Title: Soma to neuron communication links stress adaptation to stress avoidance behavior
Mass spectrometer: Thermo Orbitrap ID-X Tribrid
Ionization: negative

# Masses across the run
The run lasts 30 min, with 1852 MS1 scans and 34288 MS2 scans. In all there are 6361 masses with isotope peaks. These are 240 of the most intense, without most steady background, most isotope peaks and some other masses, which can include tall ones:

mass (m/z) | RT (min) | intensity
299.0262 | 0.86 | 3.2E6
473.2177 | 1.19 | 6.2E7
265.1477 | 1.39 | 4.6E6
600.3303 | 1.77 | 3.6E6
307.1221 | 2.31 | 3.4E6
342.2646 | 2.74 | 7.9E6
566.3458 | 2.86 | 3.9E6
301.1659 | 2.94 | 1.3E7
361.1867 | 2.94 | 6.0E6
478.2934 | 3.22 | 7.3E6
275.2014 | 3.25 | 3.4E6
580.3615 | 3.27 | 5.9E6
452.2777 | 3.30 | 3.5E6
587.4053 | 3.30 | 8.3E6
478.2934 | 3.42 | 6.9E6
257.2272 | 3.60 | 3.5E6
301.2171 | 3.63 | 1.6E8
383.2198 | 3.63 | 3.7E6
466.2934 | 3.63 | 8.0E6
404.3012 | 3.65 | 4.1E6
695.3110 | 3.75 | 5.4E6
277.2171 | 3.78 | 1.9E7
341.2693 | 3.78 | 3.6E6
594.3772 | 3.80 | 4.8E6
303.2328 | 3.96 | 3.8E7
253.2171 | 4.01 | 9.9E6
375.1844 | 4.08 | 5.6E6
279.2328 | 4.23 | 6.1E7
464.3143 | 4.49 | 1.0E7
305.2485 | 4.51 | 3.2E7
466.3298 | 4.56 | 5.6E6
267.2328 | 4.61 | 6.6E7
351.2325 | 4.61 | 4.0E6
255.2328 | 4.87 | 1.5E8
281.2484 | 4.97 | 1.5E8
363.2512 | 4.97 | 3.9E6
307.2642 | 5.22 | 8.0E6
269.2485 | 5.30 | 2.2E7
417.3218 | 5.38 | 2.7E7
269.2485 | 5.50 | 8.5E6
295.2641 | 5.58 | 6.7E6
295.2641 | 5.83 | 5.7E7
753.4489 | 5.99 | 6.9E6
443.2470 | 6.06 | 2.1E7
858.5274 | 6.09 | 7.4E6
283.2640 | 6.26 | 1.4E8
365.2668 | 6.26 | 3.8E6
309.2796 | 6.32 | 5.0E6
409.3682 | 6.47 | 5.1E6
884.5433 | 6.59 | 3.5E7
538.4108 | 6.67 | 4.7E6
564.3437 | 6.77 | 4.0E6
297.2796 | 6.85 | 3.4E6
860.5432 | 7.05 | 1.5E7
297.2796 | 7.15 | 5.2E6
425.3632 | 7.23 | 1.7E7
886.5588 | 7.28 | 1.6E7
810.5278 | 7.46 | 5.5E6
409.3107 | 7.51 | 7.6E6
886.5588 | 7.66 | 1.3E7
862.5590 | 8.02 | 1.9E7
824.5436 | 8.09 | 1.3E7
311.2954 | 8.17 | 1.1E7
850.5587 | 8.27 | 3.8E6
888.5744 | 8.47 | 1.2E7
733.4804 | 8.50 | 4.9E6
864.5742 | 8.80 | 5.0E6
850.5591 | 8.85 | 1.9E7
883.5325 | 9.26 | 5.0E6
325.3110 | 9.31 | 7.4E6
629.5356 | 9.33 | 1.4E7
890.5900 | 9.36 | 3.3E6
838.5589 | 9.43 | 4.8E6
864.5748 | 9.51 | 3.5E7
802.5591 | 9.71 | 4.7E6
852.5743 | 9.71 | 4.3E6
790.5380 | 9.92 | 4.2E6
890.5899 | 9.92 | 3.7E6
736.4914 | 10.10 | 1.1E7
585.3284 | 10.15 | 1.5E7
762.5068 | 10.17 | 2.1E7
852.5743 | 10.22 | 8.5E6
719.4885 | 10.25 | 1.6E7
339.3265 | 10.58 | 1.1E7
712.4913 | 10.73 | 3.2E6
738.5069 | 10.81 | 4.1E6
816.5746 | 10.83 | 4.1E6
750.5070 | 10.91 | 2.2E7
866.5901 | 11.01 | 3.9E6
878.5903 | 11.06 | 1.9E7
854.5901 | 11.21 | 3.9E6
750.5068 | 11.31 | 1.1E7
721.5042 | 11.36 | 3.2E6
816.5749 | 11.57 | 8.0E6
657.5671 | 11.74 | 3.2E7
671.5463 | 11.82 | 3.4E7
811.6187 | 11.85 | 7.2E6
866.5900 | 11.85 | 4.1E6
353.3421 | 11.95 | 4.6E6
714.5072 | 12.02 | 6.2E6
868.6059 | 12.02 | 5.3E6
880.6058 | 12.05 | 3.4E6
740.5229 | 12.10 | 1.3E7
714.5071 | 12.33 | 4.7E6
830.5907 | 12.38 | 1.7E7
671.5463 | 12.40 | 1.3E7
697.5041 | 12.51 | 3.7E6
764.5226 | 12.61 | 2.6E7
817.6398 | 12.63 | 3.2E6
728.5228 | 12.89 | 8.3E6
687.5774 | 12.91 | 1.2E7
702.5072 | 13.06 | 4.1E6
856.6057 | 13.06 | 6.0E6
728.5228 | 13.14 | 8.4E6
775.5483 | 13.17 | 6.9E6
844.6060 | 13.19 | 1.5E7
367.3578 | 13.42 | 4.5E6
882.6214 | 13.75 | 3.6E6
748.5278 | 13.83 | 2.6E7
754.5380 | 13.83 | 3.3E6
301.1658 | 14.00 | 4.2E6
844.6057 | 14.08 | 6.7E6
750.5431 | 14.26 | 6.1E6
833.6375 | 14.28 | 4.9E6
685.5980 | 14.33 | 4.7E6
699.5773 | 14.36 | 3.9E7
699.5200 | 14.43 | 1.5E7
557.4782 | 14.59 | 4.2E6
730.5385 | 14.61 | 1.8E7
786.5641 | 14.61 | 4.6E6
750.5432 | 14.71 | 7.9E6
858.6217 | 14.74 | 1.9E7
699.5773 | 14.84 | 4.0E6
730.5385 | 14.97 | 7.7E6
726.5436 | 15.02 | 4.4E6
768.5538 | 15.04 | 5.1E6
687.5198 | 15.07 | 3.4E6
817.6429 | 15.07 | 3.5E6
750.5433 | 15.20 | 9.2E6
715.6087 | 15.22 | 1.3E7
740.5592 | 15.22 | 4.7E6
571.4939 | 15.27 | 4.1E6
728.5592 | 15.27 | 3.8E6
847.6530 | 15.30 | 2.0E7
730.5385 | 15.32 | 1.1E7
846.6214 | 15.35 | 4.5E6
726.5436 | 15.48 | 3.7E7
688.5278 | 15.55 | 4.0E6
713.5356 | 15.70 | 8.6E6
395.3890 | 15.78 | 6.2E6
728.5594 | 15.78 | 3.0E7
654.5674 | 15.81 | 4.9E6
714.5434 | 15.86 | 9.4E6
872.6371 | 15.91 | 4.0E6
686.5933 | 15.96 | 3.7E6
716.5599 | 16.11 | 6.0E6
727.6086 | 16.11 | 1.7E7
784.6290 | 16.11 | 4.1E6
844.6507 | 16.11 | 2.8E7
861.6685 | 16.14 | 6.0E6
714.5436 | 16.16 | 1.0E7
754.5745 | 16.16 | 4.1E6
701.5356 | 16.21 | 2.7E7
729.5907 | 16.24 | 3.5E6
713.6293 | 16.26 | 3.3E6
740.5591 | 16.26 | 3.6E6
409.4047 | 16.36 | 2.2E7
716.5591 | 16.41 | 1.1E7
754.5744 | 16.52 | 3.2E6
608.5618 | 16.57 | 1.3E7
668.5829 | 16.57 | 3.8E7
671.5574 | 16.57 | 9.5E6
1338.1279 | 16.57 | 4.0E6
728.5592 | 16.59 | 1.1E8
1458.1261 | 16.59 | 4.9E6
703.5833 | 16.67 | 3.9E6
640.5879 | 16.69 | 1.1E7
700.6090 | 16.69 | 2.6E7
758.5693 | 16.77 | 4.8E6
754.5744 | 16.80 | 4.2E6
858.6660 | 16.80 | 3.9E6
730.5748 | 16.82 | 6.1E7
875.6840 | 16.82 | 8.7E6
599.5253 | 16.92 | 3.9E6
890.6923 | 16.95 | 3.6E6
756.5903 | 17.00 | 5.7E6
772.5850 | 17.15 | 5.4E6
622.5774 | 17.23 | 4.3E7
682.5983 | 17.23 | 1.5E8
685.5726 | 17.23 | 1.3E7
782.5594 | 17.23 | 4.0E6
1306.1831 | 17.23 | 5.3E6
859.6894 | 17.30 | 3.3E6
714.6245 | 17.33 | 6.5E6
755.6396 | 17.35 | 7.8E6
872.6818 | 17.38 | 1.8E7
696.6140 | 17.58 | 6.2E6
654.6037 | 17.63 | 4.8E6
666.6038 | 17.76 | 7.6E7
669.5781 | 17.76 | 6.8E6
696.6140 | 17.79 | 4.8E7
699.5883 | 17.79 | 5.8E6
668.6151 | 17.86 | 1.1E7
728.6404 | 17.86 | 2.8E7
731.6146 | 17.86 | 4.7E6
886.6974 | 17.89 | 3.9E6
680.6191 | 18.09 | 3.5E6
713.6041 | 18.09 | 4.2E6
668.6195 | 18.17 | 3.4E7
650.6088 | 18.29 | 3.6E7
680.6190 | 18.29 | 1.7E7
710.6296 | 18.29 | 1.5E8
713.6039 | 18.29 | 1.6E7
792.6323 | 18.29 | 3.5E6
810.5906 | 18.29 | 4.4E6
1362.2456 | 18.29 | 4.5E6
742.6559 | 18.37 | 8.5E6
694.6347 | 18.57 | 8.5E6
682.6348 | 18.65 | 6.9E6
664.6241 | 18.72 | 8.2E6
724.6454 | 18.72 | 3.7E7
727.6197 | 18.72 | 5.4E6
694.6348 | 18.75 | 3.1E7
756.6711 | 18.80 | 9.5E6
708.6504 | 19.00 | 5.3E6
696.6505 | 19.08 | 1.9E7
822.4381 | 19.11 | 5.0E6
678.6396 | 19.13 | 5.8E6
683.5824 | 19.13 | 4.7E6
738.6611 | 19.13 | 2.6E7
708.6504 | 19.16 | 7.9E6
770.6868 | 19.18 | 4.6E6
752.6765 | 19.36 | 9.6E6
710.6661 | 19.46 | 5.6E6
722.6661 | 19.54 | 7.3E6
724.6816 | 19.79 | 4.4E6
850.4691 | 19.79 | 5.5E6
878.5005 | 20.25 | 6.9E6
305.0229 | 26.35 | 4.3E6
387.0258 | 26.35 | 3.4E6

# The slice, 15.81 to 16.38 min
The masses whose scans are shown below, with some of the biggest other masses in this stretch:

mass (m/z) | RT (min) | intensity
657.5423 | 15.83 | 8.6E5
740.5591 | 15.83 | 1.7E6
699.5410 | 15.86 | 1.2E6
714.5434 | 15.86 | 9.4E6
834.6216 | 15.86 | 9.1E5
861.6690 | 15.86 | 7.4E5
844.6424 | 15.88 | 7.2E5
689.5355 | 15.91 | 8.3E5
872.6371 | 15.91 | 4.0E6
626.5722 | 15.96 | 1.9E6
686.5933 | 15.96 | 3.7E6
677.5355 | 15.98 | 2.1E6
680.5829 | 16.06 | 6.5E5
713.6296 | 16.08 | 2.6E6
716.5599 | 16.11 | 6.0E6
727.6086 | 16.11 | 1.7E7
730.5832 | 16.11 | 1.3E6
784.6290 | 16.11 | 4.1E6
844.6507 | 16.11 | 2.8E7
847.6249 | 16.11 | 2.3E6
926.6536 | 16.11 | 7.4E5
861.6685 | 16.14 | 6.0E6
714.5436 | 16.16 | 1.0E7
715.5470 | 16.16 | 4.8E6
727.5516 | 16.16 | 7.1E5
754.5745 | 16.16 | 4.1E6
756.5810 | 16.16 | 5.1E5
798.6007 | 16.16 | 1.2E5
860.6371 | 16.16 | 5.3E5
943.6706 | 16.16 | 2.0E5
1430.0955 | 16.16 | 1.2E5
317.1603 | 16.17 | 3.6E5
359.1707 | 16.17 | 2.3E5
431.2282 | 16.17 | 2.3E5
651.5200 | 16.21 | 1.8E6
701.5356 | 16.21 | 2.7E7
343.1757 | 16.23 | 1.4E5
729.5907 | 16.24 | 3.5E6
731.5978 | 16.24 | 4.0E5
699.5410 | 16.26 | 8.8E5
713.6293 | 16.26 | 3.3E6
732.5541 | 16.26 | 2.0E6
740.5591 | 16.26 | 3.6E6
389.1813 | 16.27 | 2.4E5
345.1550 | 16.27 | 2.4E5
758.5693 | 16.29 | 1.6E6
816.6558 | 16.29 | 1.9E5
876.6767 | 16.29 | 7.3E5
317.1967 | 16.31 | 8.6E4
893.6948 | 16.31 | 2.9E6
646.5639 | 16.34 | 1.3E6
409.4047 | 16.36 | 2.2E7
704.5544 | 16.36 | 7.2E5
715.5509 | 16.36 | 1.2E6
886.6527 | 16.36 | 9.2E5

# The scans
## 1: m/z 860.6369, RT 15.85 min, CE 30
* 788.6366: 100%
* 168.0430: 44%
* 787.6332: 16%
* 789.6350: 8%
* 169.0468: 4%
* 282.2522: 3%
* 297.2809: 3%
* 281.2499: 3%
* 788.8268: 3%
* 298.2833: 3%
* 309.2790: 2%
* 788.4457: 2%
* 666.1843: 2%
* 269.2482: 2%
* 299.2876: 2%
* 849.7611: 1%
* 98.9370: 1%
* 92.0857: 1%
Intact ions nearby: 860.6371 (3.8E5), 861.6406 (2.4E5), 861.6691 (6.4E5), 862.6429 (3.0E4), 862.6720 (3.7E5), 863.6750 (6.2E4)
Tentative composition C47H91NO10P-.

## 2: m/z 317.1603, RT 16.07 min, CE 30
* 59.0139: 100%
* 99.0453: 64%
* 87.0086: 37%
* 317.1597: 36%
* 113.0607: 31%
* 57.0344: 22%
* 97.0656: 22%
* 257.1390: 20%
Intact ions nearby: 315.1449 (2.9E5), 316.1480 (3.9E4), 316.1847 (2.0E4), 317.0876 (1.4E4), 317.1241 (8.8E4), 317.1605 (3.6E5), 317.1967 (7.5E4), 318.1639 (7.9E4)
Composition C15H25O7-; not identified further. (p = 0.92).
Peaks: 57.0344: C3H5O-; 59.0139: C2H3O2-; 87.0086: C3H3O3-; 97.0656: C6H9O-; 99.0453: C5H7O2-; 113.0607: C6H9O2-; 257.1390: C13H21O5- (C2H4O2 lost); 317.1597: C15H25O7- precursor

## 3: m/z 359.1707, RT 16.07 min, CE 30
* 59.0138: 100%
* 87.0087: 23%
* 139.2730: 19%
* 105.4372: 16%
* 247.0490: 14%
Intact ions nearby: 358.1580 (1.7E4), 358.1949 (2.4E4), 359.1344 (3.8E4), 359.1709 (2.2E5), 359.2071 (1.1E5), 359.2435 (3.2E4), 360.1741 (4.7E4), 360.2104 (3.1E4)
Composition C17H27O8-; not identified further. (p = 0.90).
Peaks: 59.0138: C2H3O2-; 87.0087: C3H3O3-

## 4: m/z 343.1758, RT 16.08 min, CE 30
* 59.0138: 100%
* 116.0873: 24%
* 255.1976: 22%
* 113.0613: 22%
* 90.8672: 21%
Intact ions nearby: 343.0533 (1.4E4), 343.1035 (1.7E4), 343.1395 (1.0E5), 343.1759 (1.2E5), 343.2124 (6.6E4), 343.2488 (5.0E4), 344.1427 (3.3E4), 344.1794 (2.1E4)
Composition C17H27O7-; not identified further. (p = 0.98).
Peaks: 59.0138: C2H3O2-; 113.0613: C6H9O2-

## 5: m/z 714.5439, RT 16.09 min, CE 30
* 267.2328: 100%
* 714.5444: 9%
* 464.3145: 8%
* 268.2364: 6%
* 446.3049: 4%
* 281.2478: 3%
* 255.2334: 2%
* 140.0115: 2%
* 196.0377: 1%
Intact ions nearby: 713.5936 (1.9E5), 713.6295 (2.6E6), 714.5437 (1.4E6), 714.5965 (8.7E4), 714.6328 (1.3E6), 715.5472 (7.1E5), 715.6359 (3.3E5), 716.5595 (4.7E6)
C40H77NO7P-; most likely C40H78NO7P as [M-H]-. No structure assigned. (p = 0.99). Likely class: Glycerophospholipids.
Peaks: 267.2328: C17H31O2-; 464.3145: C23H47NO6P-; 714.5444: C40H77NO7P- precursor

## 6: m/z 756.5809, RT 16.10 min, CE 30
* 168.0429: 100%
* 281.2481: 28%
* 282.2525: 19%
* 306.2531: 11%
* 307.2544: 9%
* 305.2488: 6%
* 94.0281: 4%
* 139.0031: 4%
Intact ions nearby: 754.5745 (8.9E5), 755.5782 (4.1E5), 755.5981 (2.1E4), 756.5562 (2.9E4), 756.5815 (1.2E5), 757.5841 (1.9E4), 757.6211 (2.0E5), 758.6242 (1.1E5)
A weak lead: PE O-38:3, C43H82NO7P, [M-H]-. The selected precursor is its M+2 isotope peak. (p = 0.54)

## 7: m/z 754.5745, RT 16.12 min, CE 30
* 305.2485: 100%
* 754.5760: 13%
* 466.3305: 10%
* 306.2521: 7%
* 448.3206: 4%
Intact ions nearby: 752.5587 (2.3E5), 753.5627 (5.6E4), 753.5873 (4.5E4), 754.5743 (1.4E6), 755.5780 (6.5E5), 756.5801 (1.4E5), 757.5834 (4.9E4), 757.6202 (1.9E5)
C43H81NO7P-; most likely C43H82NO7P as [M-H]-. No structure assigned. (p = 0.99). Likely class: Glycerophospholipids.
Peaks: 305.2485: C20H33O2-; 448.3206: C23H47NO5P-; 466.3305: C23H49NO6P-; 754.5760: C43H81NO7P- precursor

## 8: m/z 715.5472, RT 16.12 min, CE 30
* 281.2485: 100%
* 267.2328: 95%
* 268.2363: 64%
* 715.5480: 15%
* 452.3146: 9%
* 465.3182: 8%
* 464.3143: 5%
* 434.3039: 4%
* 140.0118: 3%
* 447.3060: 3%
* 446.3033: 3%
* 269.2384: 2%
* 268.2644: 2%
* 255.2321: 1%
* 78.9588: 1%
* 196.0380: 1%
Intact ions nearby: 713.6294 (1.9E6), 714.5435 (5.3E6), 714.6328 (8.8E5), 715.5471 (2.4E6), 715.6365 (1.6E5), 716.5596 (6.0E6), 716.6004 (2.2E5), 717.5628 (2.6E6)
Tentative composition C40H77NO7P-.

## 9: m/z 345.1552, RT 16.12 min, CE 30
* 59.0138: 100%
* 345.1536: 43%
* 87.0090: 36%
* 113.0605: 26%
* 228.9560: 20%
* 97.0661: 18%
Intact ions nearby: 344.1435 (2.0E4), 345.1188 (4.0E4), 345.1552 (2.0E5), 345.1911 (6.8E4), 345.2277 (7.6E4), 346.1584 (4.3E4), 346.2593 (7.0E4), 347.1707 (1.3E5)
Tentative composition C16H25O8-. (p = 0.90).
Peaks: 59.0138: C2H3O2-; 87.0090: C3H3O3-; 97.0661: C6H9O-; 113.0605: C6H9O2-; 345.1536: C16H25O8- precursor

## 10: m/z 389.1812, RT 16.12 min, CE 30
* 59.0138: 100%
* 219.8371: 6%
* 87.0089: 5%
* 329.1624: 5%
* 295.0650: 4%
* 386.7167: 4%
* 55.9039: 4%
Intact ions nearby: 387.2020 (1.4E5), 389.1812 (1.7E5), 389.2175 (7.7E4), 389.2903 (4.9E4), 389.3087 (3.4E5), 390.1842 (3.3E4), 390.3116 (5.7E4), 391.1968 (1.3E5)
Composition C18H29O9-; not identified further. (p = 0.98).
Peaks: 59.0138: C2H3O2-; 87.0089: C3H3O3-

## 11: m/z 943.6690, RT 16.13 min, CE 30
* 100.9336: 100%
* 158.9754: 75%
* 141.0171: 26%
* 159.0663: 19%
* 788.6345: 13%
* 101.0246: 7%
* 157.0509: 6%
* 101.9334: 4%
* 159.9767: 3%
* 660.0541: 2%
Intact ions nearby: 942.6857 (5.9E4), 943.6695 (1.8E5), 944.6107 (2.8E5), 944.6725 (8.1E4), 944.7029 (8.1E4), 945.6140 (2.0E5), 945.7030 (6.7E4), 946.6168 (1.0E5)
No annotation.

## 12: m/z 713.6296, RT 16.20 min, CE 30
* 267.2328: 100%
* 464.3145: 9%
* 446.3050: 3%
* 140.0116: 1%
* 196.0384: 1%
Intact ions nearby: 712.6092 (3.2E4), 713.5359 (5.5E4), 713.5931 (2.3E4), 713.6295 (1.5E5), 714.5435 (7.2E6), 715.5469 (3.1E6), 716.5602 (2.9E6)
Ranked ion formulas (unconfirmed): C43H85O7-, score 0.39.

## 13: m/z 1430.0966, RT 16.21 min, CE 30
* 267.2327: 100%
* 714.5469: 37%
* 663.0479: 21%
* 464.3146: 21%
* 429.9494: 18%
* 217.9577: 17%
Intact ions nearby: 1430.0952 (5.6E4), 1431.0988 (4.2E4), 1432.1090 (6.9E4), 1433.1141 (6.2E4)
Elutes with scan 5, and together they fit one molecule, C40H78NO7P, as [M-H]- there and [2M-H]- here. That would make the ion C80H155N2O14P2-.
Peaks: 267.2327: C17H31O2-; 464.3146: C23H47NO6P-

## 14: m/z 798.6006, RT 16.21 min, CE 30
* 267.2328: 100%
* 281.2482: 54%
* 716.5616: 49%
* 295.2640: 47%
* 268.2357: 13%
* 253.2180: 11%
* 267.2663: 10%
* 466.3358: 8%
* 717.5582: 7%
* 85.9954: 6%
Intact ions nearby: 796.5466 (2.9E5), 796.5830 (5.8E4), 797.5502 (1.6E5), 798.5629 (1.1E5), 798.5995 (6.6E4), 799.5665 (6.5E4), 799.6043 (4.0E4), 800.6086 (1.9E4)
C45H85NO8P-; most likely C45H86NO8P as [M-H]-. No structure assigned. (p = 0.87) Likely class: Glycerophospholipids. The spectrum may be mixed.
Peaks: 253.2180: C16H29O2-; 267.2328: C17H31O2-; 281.2482: C18H33O2-; 295.2640: C19H35O2-; 716.5616: C40H79NO7P- (C5H6O lost); 717.5582: C44H78O5P-

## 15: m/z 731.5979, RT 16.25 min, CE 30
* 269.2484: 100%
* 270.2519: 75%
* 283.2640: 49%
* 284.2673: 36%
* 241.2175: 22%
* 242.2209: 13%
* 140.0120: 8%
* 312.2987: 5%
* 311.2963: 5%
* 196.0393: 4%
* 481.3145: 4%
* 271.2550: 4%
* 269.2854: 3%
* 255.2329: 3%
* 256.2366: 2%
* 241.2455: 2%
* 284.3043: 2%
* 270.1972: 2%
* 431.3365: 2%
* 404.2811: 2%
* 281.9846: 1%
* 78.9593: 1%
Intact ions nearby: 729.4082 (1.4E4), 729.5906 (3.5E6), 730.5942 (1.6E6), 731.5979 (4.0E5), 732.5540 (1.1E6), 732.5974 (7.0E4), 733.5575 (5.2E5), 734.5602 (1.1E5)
A weak lead: PE-Cer 39:1;O2, C41H83N2O6P, [M-H]-. The selected precursor is its M+2 isotope peak. (p = 0.51)

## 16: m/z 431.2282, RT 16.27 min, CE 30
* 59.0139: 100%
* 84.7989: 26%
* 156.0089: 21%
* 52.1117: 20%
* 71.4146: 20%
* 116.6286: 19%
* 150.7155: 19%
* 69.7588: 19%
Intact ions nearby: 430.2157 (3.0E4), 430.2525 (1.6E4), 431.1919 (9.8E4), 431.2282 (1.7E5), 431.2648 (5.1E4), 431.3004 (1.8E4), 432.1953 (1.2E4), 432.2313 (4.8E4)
Composition C21H35O9-; not identified further. This scan alone may not settle the call. Much of the strong signal is not assigned to this ion. The spectrum may be mixed.

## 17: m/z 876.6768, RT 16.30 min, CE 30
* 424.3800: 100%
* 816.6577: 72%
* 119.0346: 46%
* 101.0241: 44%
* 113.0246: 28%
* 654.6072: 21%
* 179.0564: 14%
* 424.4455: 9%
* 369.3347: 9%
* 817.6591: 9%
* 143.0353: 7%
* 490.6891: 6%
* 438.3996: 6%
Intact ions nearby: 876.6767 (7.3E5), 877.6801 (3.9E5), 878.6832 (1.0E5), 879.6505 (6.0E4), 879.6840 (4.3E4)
C48H94NO12-; most likely C46H91NO10 as [M+CH3COO]-. No structure assigned. (p = 0.97).
Peaks: 101.0241: C4H5O3-; 113.0246: C5H5O3-; 119.0346: C4H7O4-; 143.0353: C6H7O4-; 179.0564: C6H11O6-; 424.3800: C26H50NO3-; 816.6577: C46H90NO10- (C2H4O2 lost)

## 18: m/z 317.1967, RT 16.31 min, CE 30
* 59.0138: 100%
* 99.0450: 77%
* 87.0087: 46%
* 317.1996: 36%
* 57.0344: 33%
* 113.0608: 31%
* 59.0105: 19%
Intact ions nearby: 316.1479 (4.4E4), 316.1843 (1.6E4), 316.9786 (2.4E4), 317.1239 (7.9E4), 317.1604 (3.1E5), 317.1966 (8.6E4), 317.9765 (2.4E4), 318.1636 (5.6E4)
Composition C16H29O6-; not identified further. This scan alone may not settle the call. (p = 0.96) The spectrum may be mixed.
Peaks: 57.0344: C3H5O-; 59.0138: C2H3O2-; 87.0087: C3H3O3-; 99.0450: C5H7O2-; 113.0608: C6H9O2-; 317.1996: C16H29O6- precursor

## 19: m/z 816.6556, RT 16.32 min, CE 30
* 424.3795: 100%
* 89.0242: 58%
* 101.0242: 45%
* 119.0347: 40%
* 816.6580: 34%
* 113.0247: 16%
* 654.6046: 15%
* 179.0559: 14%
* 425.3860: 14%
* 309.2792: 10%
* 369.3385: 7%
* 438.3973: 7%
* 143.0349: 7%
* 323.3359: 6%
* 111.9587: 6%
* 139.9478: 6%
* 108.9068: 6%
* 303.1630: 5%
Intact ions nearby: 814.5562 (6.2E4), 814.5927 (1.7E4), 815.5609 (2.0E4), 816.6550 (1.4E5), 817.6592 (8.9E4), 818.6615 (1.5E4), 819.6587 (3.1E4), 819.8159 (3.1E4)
Comes out with scan 17, and the two masses fit one molecule, C46H91NO10, as [M+CH3COO]- there and [M-H]- here. Lipid HexCer 40:0;O4 (C46H91NO10, [M-H]-); chains and positions are not fixed. (p = 0.97).
Peaks: 89.0242: C3H5O3-; 101.0242: C4H5O3-; 113.0247: C5H5O3-; 119.0347: C4H7O4-; 143.0349: C6H7O4-; 179.0559: C6H11O6-; 309.2792: C20H37O2-; 424.3795: C26H50NO3-; 654.6046: C40H80NO5- (C6H10O5 lost); 816.6580: C46H90NO10- precursor

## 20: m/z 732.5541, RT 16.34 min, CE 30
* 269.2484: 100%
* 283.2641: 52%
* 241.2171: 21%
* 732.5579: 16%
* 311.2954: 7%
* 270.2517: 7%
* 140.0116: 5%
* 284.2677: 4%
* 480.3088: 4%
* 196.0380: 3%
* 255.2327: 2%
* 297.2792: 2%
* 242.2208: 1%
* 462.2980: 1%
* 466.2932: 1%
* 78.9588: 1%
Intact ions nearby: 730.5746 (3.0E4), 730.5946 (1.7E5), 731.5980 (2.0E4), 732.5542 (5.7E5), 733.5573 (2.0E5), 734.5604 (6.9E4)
phosphatidylethanolamine; PE 17:0_18:0; C40H80NO8P; [M-H]-.
Peaks: 140.0116: C2H7NO4P-; 241.2171: C15H29O2-; 269.2484: C17H33O2-; 283.2641: C18H35O2-; 311.2954: C20H39O2-; 732.5579: C40H79NO8P- precursor

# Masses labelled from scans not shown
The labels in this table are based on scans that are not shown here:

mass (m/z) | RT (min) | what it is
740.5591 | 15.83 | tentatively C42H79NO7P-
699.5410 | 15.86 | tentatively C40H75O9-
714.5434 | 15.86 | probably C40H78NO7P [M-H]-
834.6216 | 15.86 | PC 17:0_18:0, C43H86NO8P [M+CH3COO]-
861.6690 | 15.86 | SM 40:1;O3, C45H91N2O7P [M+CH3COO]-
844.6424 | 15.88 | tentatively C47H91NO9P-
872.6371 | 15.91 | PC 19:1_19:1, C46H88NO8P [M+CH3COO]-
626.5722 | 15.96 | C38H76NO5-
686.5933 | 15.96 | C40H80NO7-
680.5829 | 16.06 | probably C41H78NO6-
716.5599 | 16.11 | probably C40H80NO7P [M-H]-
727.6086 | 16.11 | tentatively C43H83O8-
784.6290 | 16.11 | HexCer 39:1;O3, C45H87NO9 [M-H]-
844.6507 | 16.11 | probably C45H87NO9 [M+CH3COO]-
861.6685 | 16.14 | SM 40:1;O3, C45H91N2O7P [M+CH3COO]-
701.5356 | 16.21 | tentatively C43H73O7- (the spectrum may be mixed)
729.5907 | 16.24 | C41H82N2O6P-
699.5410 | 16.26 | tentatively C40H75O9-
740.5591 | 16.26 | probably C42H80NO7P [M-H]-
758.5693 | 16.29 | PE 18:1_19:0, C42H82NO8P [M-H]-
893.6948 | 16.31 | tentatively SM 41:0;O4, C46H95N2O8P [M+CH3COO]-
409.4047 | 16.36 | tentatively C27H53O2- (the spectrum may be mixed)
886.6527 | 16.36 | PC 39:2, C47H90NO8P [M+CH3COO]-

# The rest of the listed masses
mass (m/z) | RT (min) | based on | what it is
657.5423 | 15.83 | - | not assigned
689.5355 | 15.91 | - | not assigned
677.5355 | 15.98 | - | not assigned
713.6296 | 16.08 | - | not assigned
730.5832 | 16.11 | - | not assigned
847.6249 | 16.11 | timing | probably [M+NO3]- of the molecule that gives 784.6290 (HexCer 39:1;O3)
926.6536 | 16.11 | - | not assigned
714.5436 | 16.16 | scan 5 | probably C40H78NO7P [M-H]-
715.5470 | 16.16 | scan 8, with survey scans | probably an isotope peak of 714.5436
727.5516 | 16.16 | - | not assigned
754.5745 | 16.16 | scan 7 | probably C43H82NO7P [M-H]-
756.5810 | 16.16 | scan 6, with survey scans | probably an isotope peak of 754.5745
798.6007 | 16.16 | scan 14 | probably C45H86NO8P [M-H]- (the spectrum may be mixed)
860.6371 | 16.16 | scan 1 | tentatively C47H91NO10P-
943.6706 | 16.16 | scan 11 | not assigned
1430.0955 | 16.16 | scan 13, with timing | probably [2M-H]- of the molecule that gives 714.5436 (C40H78NO7P)
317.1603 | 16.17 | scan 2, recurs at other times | C15H25O7- (perhaps background, or a peak's tail)
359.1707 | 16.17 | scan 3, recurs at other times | C17H27O8- (perhaps background, or a peak's tail)
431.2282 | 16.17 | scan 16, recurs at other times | probably C21H35O9- (the spectrum may be mixed) (perhaps background, or a peak's tail)
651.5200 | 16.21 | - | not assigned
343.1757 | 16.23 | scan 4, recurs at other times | C17H27O7- (perhaps background, or a peak's tail)
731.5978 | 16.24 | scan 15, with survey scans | probably an isotope peak of 729.5907
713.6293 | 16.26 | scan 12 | not assigned
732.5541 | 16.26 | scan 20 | PE 17:0_18:0, C40H80NO8P [M-H]-
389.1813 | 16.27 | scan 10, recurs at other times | C18H29O9- (perhaps background, or a peak's tail)
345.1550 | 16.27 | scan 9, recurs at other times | tentatively C16H25O8- (perhaps background, or a peak's tail)
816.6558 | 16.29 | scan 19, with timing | probably [M-H]- of the molecule that gives 876.6767 (C46H91NO10)
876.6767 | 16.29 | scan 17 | probably C46H91NO10 [M+CH3COO]-
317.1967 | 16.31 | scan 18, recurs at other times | probably C16H29O6- (the spectrum may be mixed) (perhaps background, or a peak's tail)
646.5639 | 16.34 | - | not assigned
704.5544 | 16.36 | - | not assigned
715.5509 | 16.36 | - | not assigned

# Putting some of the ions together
- At 16.11 min, 2 masses probably come from one molecule, HexCer 39:1;O3 (C45H87NO9): 784.6290 [M-H]- and 847.6249 [M+NO3]-.
- At 16.16 min, 2 masses probably come from one molecule, C40H78NO7P: 714.5436 [M-H]- and 1430.0955 [2M-H]-.
- At 16.29 min, 2 masses probably come from one molecule, C46H91NO10: 876.6767 [M+CH3COO]- and 816.6558 [M-H]-.